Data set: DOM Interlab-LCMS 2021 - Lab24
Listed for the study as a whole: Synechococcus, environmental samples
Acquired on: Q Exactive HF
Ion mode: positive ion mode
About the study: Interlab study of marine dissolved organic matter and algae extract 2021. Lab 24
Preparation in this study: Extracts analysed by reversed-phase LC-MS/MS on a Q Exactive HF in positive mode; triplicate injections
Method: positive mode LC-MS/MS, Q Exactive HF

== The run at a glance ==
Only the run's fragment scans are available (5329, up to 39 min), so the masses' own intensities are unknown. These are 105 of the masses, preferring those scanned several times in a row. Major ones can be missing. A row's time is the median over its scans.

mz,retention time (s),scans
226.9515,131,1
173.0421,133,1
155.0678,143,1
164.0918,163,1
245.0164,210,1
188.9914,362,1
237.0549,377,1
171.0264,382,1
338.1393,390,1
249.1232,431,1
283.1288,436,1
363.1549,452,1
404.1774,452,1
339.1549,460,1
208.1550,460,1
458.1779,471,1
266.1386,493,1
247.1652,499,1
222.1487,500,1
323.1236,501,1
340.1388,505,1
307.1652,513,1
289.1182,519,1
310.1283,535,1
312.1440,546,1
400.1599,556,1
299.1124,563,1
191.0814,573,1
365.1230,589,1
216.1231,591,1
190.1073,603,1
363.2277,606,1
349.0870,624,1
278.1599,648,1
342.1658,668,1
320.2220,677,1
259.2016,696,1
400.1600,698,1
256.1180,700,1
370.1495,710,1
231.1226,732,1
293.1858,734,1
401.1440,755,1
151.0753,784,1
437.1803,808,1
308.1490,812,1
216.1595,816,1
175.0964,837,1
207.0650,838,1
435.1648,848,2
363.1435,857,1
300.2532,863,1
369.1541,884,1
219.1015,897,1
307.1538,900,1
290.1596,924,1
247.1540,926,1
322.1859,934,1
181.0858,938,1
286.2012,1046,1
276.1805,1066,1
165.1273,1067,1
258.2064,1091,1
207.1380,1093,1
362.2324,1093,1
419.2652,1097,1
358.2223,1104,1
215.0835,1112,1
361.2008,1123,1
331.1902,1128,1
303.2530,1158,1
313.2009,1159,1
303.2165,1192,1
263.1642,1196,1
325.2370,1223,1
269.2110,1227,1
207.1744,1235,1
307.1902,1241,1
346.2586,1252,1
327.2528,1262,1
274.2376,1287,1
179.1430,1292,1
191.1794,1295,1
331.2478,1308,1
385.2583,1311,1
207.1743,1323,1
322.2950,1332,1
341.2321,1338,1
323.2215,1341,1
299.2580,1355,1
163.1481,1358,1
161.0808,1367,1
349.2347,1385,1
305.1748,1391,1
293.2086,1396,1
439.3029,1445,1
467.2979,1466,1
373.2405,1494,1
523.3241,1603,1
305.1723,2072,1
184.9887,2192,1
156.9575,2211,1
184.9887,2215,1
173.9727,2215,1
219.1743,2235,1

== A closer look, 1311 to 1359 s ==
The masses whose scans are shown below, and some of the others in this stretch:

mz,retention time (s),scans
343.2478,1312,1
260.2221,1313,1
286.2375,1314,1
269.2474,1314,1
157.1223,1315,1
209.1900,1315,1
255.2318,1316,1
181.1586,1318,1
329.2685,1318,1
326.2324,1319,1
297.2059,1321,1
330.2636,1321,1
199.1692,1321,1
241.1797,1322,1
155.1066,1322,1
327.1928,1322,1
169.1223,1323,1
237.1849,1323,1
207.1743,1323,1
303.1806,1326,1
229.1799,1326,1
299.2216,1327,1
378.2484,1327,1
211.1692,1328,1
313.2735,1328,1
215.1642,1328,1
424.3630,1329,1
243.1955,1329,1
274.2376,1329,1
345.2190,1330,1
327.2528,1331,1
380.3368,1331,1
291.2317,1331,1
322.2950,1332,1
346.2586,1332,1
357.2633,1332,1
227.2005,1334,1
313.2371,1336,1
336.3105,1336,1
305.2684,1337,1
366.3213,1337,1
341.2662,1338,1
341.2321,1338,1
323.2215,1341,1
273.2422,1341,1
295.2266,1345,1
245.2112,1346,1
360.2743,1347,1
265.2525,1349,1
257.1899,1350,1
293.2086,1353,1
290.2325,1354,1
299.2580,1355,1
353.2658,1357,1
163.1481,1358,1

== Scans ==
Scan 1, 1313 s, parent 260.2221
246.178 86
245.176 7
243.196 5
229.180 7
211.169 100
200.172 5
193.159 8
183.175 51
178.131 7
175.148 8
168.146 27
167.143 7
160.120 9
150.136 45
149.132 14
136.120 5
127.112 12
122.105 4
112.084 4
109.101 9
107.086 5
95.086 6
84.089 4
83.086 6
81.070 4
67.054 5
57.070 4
C14H30NO3+; most likely C14H26O3 as [M+NH4]+. No structure assigned. Class: Fatty Acyls.
Peaks: 243.196 C14H27O3+ (loss of NH3); 229.180 C13H25O3+ (loss of CH5N); 211.169 C13H23O2+; 193.159 C13H21O+; 183.175 C12H23O+ (loss of C2H7NO2); 175.148 C13H19+; 167.143 C11H19O+; 149.132 C11H17+; 127.112 C8H15O+; 109.101 C8H13+; 107.086 C8H11+; 95.086 C7H11+; 83.086 C6H11+; 81.070 C6H9+; 67.054 C5H7+; 57.070 C4H9+

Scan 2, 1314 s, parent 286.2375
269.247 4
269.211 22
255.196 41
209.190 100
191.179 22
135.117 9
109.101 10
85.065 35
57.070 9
Ion formula C16H32NO3+; adduct and structure open.
Peaks: 269.211 C16H29O3+ (loss of NH3); 255.196 C15H27O3+ (loss of CH5N); 209.190 C14H25O+ (loss of C2H7NO2); 191.179 C14H23+; 135.117 C10H15+; 109.101 C8H13+; 85.065 C5H9O+; 57.070 C4H9+

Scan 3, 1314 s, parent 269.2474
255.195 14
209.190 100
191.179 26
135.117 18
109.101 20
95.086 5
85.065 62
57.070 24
Ion formula C17H33O2+; adduct and structure open.
Peaks: 209.190 C14H25O+ (loss of C3H8O); 191.179 C14H23+; 135.117 C10H15+; 109.101 C8H13+; 95.086 C7H11+; 85.065 C5H9O+; 57.070 C4H9+

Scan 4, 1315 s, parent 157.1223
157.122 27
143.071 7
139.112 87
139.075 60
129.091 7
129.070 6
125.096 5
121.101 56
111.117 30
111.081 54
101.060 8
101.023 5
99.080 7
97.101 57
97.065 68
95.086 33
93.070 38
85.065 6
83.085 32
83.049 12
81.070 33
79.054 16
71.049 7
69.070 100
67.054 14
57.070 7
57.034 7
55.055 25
C9H17O2+; most likely C9H16O2 as [M+H]+. No structure assigned.
Peaks: 157.122 C9H17O2+ (precursor); 139.112 C9H15O+ (loss of H2O); 129.091 C7H13O2+ (loss of C2H4); 125.096 C8H13O+ (loss of CH4O); 121.101 C9H13+ (loss of 2 H2O); 111.117 C8H15+ (loss of CH2O2); 111.081 C7H11O+ (loss of C2H6O); 101.060 C5H9O2+ (loss of C4H8); 99.080 C6H11O+ (loss of C3H6O); 97.101 C7H13+ (loss of C2H4O2); 97.065 C6H9O+ (loss of C3H8O); 95.086 C7H11+ (loss of C2H6O2); 93.070 C7H9+; 85.065 C5H9O+ (loss of C4H8O); 83.085 C6H11+ (loss of C3H6O2); 83.049 C5H7O+ (loss of C4H10O); 81.070 C6H9+ (loss of C3H8O2); 79.054 C6H7+; 71.049 C4H7O+ (loss of C5H10O); 69.070 C5H9+ (loss of C4H8O2); 67.054 C5H7+ (loss of C4H10O2); 57.070 C4H9+; 57.034 C3H5O+; 55.055 C4H7+

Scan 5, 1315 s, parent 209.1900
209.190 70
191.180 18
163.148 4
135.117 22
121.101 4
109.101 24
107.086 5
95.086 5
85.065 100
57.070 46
Ion formula C14H25O+; adduct and structure open.
Peaks: 209.190 C14H25O+ (precursor); 191.180 C14H23+ (loss of H2O); 163.148 C12H19+ (loss of C2H6O); 135.117 C10H15+ (loss of C4H10O); 121.101 C9H13+ (loss of C5H12O); 109.101 C8H13+; 107.086 C8H11+; 95.086 C7H11+; 85.065 C5H9O+; 57.070 C4H9+

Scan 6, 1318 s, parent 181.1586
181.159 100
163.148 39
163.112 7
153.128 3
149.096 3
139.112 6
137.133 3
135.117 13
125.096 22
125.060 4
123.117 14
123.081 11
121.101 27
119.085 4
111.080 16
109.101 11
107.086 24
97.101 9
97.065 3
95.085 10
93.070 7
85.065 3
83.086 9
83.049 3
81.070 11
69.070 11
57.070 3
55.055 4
Ion formula C12H21O+; adduct and structure open.
Peaks: 181.159 C12H21O+ (precursor); 163.148 C12H19+ (loss of H2O); 153.128 C10H17O+ (loss of C2H4); 139.112 C9H15O+ (loss of C3H6); 137.133 C10H17+ (loss of C2H4O); 135.117 C10H15+ (loss of C2H6O); 125.096 C8H13O+ (loss of C4H8); 123.117 C9H15+ (loss of C3H6O); 123.081 C8H11O+ (loss of C4H10); 121.101 C9H13+ (loss of C3H8O); 119.085 C9H11+; 111.080 C7H11O+ (loss of C5H10); 109.101 C8H13+ (loss of C4H8O); 107.086 C8H11+ (loss of C4H10O); 97.101 C7H13+ (loss of C5H8O); 97.065 C6H9O+ (loss of C6H12); 95.085 C7H11+ (loss of C5H10O); 93.070 C7H9+ (loss of C5H12O); 85.065 C5H9O+ (loss of C7H12); 83.086 C6H11+ (loss of C6H10O); 83.049 C5H7O+ (loss of C7H14); 81.070 C6H9+; 69.070 C5H9+; 57.070 C4H9+; 55.055 C4H7+

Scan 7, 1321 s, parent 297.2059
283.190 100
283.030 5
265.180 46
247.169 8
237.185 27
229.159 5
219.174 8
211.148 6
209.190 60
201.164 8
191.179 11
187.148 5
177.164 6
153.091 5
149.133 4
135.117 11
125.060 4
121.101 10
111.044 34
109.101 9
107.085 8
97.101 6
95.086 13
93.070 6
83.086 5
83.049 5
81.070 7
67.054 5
Ion formula C17H29O4+; adduct and structure open.
Peaks: 283.190 C16H27O4+ (loss of CH2); 265.180 C16H25O3+ (loss of CH4O); 247.169 C16H23O2+; 237.185 C15H25O2+ (loss of C2H4O2); 229.159 C16H21O+; 219.174 C15H23O+ (loss of C2H6O3); 211.148 C16H19+; 209.190 C14H25O+ (loss of C3H4O3); 201.164 C15H21+; 191.179 C14H23+; 187.148 C14H19+; 177.164 C13H21+; 153.091 C9H13O2+; 149.133 C11H17+; 135.117 C10H15+; 125.060 C7H9O2+; 121.101 C9H13+; 111.044 C6H7O2+; 109.101 C8H13+; 107.085 C8H11+; 97.101 C7H13+; 95.086 C7H11+; 93.070 C7H9+; 83.086 C6H11+; 83.049 C5H7O+; 81.070 C6H9+; 67.054 C5H7+

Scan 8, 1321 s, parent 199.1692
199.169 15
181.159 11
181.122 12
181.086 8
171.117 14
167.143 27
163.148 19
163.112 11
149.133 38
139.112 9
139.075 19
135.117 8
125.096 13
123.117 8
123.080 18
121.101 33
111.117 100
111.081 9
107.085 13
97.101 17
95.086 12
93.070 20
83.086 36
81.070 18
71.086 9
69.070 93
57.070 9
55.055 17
C12H23O2+; most likely C12H22O2 as [M+H]+. No structure assigned.
Candidates for C12H22O2 [M+H]+, with the chance of each: 5-Dodecanolide, CCCCCCCC1CCCC(=O)O1: 0.16; oct-7-enyl 2-methylpropanoate, C=CCCCCCCOC(=O)C(C)C: 0.06; not listed: 0.78
Peaks: 199.169 C12H23O2+ (precursor); 181.159 C12H21O+ (loss of H2O); 167.143 C11H19O+ (loss of CH4O); 163.148 C12H19+ (loss of 2 H2O); 149.133 C11H17+; 139.112 C9H15O+ (loss of C3H8O); 135.117 C10H15+; 125.096 C8H13O+ (loss of C4H10O); 123.117 C9H15+ (loss of C3H8O2); 121.101 C9H13+; 111.117 C8H15+ (loss of C4H8O2); 111.081 C7H11O+ (loss of C5H12O); 107.085 C8H11+; 97.101 C7H13+; 95.086 C7H11+; 93.070 C7H9+; 83.086 C6H11+; 81.070 C6H9+; 71.086 C5H11+; 69.070 C5H9+; 57.070 C4H9+; 55.055 C4H7+

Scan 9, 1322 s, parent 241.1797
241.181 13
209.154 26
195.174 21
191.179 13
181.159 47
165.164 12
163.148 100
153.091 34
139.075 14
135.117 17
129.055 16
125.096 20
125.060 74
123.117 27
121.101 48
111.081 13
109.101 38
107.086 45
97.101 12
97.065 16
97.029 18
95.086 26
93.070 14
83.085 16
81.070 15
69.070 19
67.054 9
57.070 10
Ion formula C14H25O3+; adduct and structure open.
Peaks: 241.181 C14H25O3+ (precursor); 209.154 C13H21O2+ (loss of CH4O); 195.174 C13H23O+ (loss of CH2O2); 181.159 C12H21O+ (loss of C2H4O2); 165.164 C12H21+ (loss of C2H4O3); 163.148 C12H19+ (loss of C2H6O3); 153.091 C9H13O2+ (loss of C5H12O); 139.075 C8H11O2+; 135.117 C10H15+; 129.055 C6H9O3+; 125.096 C8H13O+; 125.060 C7H9O2+; 123.117 C9H15+; 121.101 C9H13+; 111.081 C7H11O+; 109.101 C8H13+; 107.086 C8H11+; 97.101 C7H13+; 97.065 C6H9O+; 97.029 C5H5O2+; 95.086 C7H11+; 93.070 C7H9+; 83.085 C6H11+; 81.070 C6H9+; 69.070 C5H9+; 67.054 C5H7+; 57.070 C4H9+

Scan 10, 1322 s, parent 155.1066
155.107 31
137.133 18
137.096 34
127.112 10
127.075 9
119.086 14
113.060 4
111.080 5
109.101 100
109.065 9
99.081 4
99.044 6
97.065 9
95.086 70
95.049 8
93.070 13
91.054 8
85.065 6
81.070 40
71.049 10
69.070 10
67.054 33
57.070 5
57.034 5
C9H15O2+; most likely C9H14O2 as [M+H]+. No structure assigned.
Candidates for C9H14O2 [M+H]+, with the chance of each: 5-pent-1-enyloxolan-2-one, CCCC=CC1CCC(=O)O1: 0.18; not listed: 0.82
Peaks: 155.107 C9H15O2+ (precursor); 137.096 C9H13O+ (loss of H2O); 127.112 C8H15O+ (loss of CO); 127.075 C7H11O2+ (loss of C2H4); 119.086 C9H11+ (loss of 2 H2O); 113.060 C6H9O2+ (loss of C3H6); 111.080 C7H11O+ (loss of C2H4O); 109.101 C8H13+ (loss of CH2O2); 109.065 C7H9O+ (loss of C2H6O); 99.081 C6H11O+ (loss of C3H4O); 99.044 C5H7O2+ (loss of C4H8); 97.065 C6H9O+ (loss of C3H6O); 95.086 C7H11+ (loss of C2H4O2); 95.049 C6H7O+ (loss of C3H8O); 93.070 C7H9+ (loss of C2H6O2); 91.054 C7H7+; 85.065 C5H9O+ (loss of C4H6O); 81.070 C6H9+ (loss of C3H6O2); 71.049 C4H7O+ (loss of C5H8O); 69.070 C5H9+ (loss of C4H6O2); 67.054 C5H7+ (loss of C4H8O2); 57.070 C4H9+ (loss of C5H6O2); 57.034 C3H5O+ (loss of C6H10O)

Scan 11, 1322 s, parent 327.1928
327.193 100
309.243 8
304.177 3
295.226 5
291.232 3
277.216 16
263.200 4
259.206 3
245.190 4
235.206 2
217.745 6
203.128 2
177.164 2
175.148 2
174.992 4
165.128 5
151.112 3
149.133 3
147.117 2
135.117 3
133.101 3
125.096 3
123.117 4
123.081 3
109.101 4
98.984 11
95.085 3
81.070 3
Ion formula C19H28NaO3+; adduct and structure open. This ion alone may not settle the call.
Peaks: 327.193 C19H28NaO3+ (precursor); 263.200 C17H27O2+ (loss of C2HNaO); 259.206 C18H27O+ (loss of CHNaO2); 245.190 C17H25O+ (loss of C2H3NaO2); 235.206 C16H27O+ (loss of C3HNaO2); 177.164 C13H21+; 175.148 C13H19+; 165.128 C11H17O+; 151.112 C10H15O+; 149.133 C11H17+; 147.117 C11H15+; 135.117 C10H15+; 133.101 C10H13+; 125.096 C8H13O+; 123.117 C9H15+; 123.081 C8H11O+; 109.101 C8H13+; 95.085 C7H11+; 81.070 C6H9+

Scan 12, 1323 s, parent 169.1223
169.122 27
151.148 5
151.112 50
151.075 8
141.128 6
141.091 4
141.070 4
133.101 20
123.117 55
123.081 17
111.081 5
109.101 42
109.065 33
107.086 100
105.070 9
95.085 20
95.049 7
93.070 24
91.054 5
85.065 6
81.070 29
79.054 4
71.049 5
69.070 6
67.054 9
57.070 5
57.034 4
C10H17O2+; most likely C10H16O2 as [M+H]+. No structure assigned.
Peaks: 169.122 C10H17O2+ (precursor); 151.112 C10H15O+ (loss of H2O); 141.128 C9H17O+ (loss of CO); 141.091 C8H13O2+ (loss of C2H4); 133.101 C10H13+ (loss of 2 H2O); 123.117 C9H15+ (loss of CH2O2); 123.081 C8H11O+ (loss of C2H6O); 111.081 C7H11O+ (loss of C3H6O); 109.101 C8H13+ (loss of C2H4O2); 109.065 C7H9O+ (loss of C3H8O); 107.086 C8H11+ (loss of C2H6O2); 105.070 C8H9+; 95.085 C7H11+ (loss of C3H6O2); 95.049 C6H7O+ (loss of C4H10O); 93.070 C7H9+ (loss of C3H8O2); 91.054 C7H7+; 85.065 C5H9O+ (loss of C5H8O); 81.070 C6H9+ (loss of C4H8O2); 79.054 C6H7+ (loss of C4H10O2); 71.049 C4H7O+ (loss of C6H10O); 69.070 C5H9+; 67.054 C5H7+; 57.070 C4H9+; 57.034 C3H5O+

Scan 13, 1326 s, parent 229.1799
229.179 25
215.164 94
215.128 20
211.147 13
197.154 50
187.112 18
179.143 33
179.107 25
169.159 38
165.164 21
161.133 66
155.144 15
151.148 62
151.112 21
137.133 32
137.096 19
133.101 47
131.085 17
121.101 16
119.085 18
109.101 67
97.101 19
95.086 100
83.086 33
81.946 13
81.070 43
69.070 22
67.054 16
C13H25O3+; most likely C13H24O3 as [M+H]+. No structure assigned. Class: Fatty Acyls.
Peaks: 229.179 C13H25O3+ (precursor); 215.164 C12H23O3+ (loss of CH2); 197.154 C12H21O2+ (loss of CH4O); 179.143 C12H19O+; 169.159 C11H21O+ (loss of C2H4O2); 165.164 C12H21+ (loss of CH2O2 + H2O); 161.133 C12H17+; 155.144 C10H19O+ (loss of C3H6O2); 151.148 C11H19+ (loss of C2H6O3); 151.112 C10H15O+; 137.133 C10H17+ (loss of C3H8O3); 133.101 C10H13+; 131.085 C10H11+; 121.101 C9H13+; 119.085 C9H11+; 109.101 C8H13+; 97.101 C7H13+; 95.086 C7H11+; 83.086 C6H11+; 81.070 C6H9+; 69.070 C5H9+; 67.054 C5H7+

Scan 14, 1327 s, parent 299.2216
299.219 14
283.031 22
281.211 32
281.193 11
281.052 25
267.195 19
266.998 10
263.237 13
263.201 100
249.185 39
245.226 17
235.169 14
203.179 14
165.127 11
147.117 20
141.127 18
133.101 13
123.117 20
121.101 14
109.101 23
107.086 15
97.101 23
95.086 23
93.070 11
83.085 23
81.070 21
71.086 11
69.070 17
Ion formula C17H31O4+; adduct and structure open.
Peaks: 299.219 C17H31O4+ (precursor); 281.211 C17H29O3+ (loss of H2O); 267.195 C16H27O3+ (loss of CH4O); 263.201 C17H27O2+ (loss of 2 H2O); 249.185 C16H25O2+; 235.169 C15H23O2+; 203.179 C15H23+; 165.127 C11H17O+; 147.117 C11H15+; 141.127 C9H17O+; 133.101 C10H13+; 123.117 C9H15+; 121.101 C9H13+; 109.101 C8H13+; 107.086 C8H11+; 97.101 C7H13+; 95.086 C7H11+; 93.070 C7H9+; 83.085 C6H11+; 81.070 C6H9+; 71.086 C5H11+; 69.070 C5H9+

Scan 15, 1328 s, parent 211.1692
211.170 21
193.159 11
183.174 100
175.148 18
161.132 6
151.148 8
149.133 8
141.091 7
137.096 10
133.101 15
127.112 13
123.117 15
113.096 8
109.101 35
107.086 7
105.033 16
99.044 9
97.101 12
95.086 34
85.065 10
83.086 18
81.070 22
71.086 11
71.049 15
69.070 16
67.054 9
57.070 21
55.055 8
Ion formula C13H23O2+; adduct and structure open.
Peaks: 211.170 C13H23O2+ (precursor); 193.159 C13H21O+ (loss of H2O); 183.174 C12H23O+ (loss of CO); 175.148 C13H19+ (loss of 2 H2O); 161.132 C12H17+; 151.148 C11H19+ (loss of C2H4O2); 149.133 C11H17+ (loss of C2H6O2); 141.091 C8H13O2+ (loss of C5H10); 137.096 C9H13O+ (loss of C4H10O); 133.101 C10H13+; 127.112 C8H15O+ (loss of C5H8O); 123.117 C9H15+ (loss of C4H8O2); 113.096 C7H13O+ (loss of C6H10O); 109.101 C8H13+; 107.086 C8H11+; 99.044 C5H7O2+; 97.101 C7H13+; 95.086 C7H11+; 85.065 C5H9O+; 83.086 C6H11+; 81.070 C6H9+; 71.086 C5H11+; 71.049 C4H7O+; 69.070 C5H9+; 67.054 C5H7+; 57.070 C4H9+; 55.055 C4H7+

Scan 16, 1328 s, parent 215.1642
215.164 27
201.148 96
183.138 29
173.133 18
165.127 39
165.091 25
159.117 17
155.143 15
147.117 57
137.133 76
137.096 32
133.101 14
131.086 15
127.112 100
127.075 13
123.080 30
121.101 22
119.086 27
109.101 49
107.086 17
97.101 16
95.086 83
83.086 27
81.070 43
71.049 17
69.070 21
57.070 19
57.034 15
C12H23O3+; most likely C12H22O3 as [M+H]+. No structure assigned.
Peaks: 215.164 C12H23O3+ (precursor); 201.148 C11H21O3+ (loss of CH2); 183.138 C11H19O2+ (loss of CH4O); 165.127 C11H17O+; 155.143 C10H19O+ (loss of C2H4O2); 147.117 C11H15+; 137.133 C10H17+ (loss of C2H6O3); 137.096 C9H13O+; 133.101 C10H13+; 131.086 C10H11+; 127.112 C8H15O+ (loss of C4H8O2); 127.075 C7H11O2+ (loss of C5H12O); 121.101 C9H13+; 119.086 C9H11+; 109.101 C8H13+; 107.086 C8H11+; 97.101 C7H13+; 95.086 C7H11+; 83.086 C6H11+; 81.070 C6H9+; 71.049 C4H7O+; 69.070 C5H9+; 57.070 C4H9+; 57.034 C3H5O+

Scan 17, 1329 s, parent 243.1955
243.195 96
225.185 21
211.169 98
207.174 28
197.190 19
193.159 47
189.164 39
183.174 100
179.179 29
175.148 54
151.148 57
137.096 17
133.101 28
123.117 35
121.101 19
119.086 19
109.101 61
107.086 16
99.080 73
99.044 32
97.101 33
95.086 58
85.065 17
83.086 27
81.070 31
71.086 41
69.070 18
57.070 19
Ion formula C14H27O3+; adduct and structure open.
Peaks: 243.195 C14H27O3+ (precursor); 225.185 C14H25O2+ (loss of H2O); 211.169 C13H23O2+ (loss of CH4O); 207.174 C14H23O+ (loss of 2 H2O); 197.190 C13H25O+ (loss of CH2O2); 193.159 C13H21O+; 189.164 C14H21+ (loss of 3 H2O); 183.174 C12H23O+ (loss of C2H4O2); 179.179 C13H23+ (loss of CH2O2 + H2O); 175.148 C13H19+; 151.148 C11H19+ (loss of C3H8O3); 133.101 C10H13+; 123.117 C9H15+; 121.101 C9H13+; 119.086 C9H11+; 109.101 C8H13+; 107.086 C8H11+; 99.080 C6H11O+; 99.044 C5H7O2+; 97.101 C7H13+; 95.086 C7H11+; 85.065 C5H9O+; 83.086 C6H11+; 81.070 C6H9+; 71.086 C5H11+; 69.070 C5H9+; 57.070 C4H9+

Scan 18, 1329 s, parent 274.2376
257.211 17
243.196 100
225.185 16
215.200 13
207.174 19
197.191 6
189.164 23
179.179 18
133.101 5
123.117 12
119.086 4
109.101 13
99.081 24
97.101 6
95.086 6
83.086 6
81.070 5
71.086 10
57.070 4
Ion formula C15H32NO3+; adduct and structure open.
Peaks: 257.211 C15H29O3+ (loss of NH3); 243.196 C14H27O3+ (loss of CH5N); 225.185 C14H25O2+; 207.174 C14H23O+; 197.191 C13H25O+ (loss of C2H7NO2); 189.164 C14H21+; 179.179 C13H23+; 133.101 C10H13+; 123.117 C9H15+; 119.086 C9H11+; 109.101 C8H13+; 99.081 C6H11O+; 97.101 C7H13+; 95.086 C7H11+; 83.086 C6H11+; 81.070 C6H9+; 71.086 C5H11+; 57.070 C4H9+

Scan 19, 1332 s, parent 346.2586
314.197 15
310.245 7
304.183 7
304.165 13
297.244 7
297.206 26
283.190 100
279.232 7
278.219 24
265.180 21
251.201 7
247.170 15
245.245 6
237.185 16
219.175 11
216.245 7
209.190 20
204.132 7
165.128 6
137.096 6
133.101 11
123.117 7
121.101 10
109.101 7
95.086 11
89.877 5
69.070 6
C18H36NO5+; most likely C18H32O5 as [M+NH4]+. No structure assigned.
Peaks: 297.206 C17H29O4+; 283.190 C16H27O4+; 265.180 C16H25O3+; 251.201 C16H27O2+; 247.170 C16H23O2+; 237.185 C15H25O2+; 219.175 C15H23O+; 209.190 C14H25O+; 165.128 C11H17O+; 137.096 C9H13O+; 133.101 C10H13+; 123.117 C9H15+; 121.101 C9H13+; 109.101 C8H13+; 95.086 C7H11+; 69.070 C5H9+

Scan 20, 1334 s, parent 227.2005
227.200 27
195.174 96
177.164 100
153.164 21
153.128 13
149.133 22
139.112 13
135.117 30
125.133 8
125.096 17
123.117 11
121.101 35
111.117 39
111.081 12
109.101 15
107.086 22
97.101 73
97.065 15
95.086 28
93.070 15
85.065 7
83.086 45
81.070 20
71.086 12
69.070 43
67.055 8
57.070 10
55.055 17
Ion formula C14H27O2+; adduct and structure open.
Peaks: 227.200 C14H27O2+ (precursor); 195.174 C13H23O+ (loss of CH4O); 177.164 C13H21+; 153.164 C11H21+ (loss of C3H6O2); 153.128 C10H17O+ (loss of C4H10O); 149.133 C11H17+; 139.112 C9H15O+ (loss of C5H12O); 125.133 C9H17+; 125.096 C8H13O+; 123.117 C9H15+; 121.101 C9H13+; 111.117 C8H15+; 111.081 C7H11O+; 109.101 C8H13+; 107.086 C8H11+; 97.101 C7H13+; 97.065 C6H9O+; 95.086 C7H11+; 93.070 C7H9+; 85.065 C5H9O+; 83.086 C6H11+; 81.070 C6H9+; 71.086 C5H11+; 69.070 C5H9+; 67.055 C5H7+; 57.070 C4H9+; 55.055 C4H7+

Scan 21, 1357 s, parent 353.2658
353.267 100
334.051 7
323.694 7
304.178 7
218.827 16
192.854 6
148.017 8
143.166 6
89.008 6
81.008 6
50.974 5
Ion formula probably C19H38NaO4+. This ion alone may not settle the call.

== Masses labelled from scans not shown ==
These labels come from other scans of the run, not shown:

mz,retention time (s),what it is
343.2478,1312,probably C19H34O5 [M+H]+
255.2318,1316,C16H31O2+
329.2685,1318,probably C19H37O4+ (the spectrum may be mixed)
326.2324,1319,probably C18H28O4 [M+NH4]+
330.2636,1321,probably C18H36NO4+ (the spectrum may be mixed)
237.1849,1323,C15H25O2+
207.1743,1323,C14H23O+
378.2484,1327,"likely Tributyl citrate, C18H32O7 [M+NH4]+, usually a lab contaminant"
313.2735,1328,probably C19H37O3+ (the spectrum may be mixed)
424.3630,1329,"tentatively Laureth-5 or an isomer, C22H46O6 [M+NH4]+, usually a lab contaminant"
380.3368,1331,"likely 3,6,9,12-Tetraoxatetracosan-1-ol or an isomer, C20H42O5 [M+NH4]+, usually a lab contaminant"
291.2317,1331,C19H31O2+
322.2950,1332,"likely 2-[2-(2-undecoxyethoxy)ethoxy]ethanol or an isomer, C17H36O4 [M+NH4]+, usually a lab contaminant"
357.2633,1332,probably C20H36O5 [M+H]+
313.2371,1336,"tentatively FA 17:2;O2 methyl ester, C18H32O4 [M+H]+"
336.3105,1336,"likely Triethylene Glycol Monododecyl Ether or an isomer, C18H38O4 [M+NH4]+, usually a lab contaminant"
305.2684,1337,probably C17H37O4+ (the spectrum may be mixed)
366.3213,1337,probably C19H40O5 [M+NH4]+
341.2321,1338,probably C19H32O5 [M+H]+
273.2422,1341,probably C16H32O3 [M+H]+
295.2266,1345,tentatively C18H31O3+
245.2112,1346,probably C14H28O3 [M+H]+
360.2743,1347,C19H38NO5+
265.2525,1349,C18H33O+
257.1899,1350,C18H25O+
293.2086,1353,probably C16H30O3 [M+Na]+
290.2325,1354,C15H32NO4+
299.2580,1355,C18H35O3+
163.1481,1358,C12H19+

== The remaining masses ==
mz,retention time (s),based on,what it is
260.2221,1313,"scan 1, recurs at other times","probably C14H26O3 [M+NH4]+ (perhaps background, or a peak's tail)"
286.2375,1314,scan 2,C16H32NO3+
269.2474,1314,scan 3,C17H33O2+
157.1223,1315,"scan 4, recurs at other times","probably C9H16O2 [M+H]+ (perhaps background, or a peak's tail)"
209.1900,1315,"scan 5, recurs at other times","C14H25O+ (perhaps background, or a peak's tail)"
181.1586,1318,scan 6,C12H21O+
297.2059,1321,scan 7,C17H29O4+
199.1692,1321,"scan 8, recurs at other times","probably C12H22O2 [M+H]+ (perhaps background, or a peak's tail)"
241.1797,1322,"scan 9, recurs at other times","C14H25O3+ (perhaps background, or a peak's tail)"
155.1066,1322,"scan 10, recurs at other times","probably C9H14O2 [M+H]+ (perhaps background, or a peak's tail)"
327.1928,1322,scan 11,probably C19H28NaO3+
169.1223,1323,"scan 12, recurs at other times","probably C10H16O2 [M+H]+ (perhaps background, or a peak's tail)"
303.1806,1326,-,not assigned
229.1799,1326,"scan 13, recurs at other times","probably C13H24O3 [M+H]+ (perhaps background, or a peak's tail)"
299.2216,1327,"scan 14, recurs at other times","C17H31O4+ (perhaps background, or a peak's tail)"
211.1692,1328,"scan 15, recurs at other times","C13H23O2+ (perhaps background, or a peak's tail)"
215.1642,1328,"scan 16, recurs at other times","probably C12H22O3 [M+H]+ (perhaps background, or a peak's tail)"
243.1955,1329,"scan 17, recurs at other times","C14H27O3+ (perhaps background, or a peak's tail)"
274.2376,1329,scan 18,C15H32NO3+
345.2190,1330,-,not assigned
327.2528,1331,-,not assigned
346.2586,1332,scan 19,probably C18H32O5 [M+NH4]+
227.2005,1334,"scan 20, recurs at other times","C14H27O2+ (perhaps background, or a peak's tail)"
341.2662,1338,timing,"probably [M+Na]+ of the molecule that gives 336.3105 (likely Triethylene Glycol Monododecyl Ether or an isomer), usually a lab contaminant"
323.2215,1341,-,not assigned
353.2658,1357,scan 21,tentatively C19H38NaO4+

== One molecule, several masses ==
- At 1336 s, 2 masses probably come from one molecule, likely Triethylene Glycol Monododecyl Ether or an isomer (C18H38O4), usually a lab contaminant: 336.3105 [M+NH4]+ and 341.2662 [M+Na]+.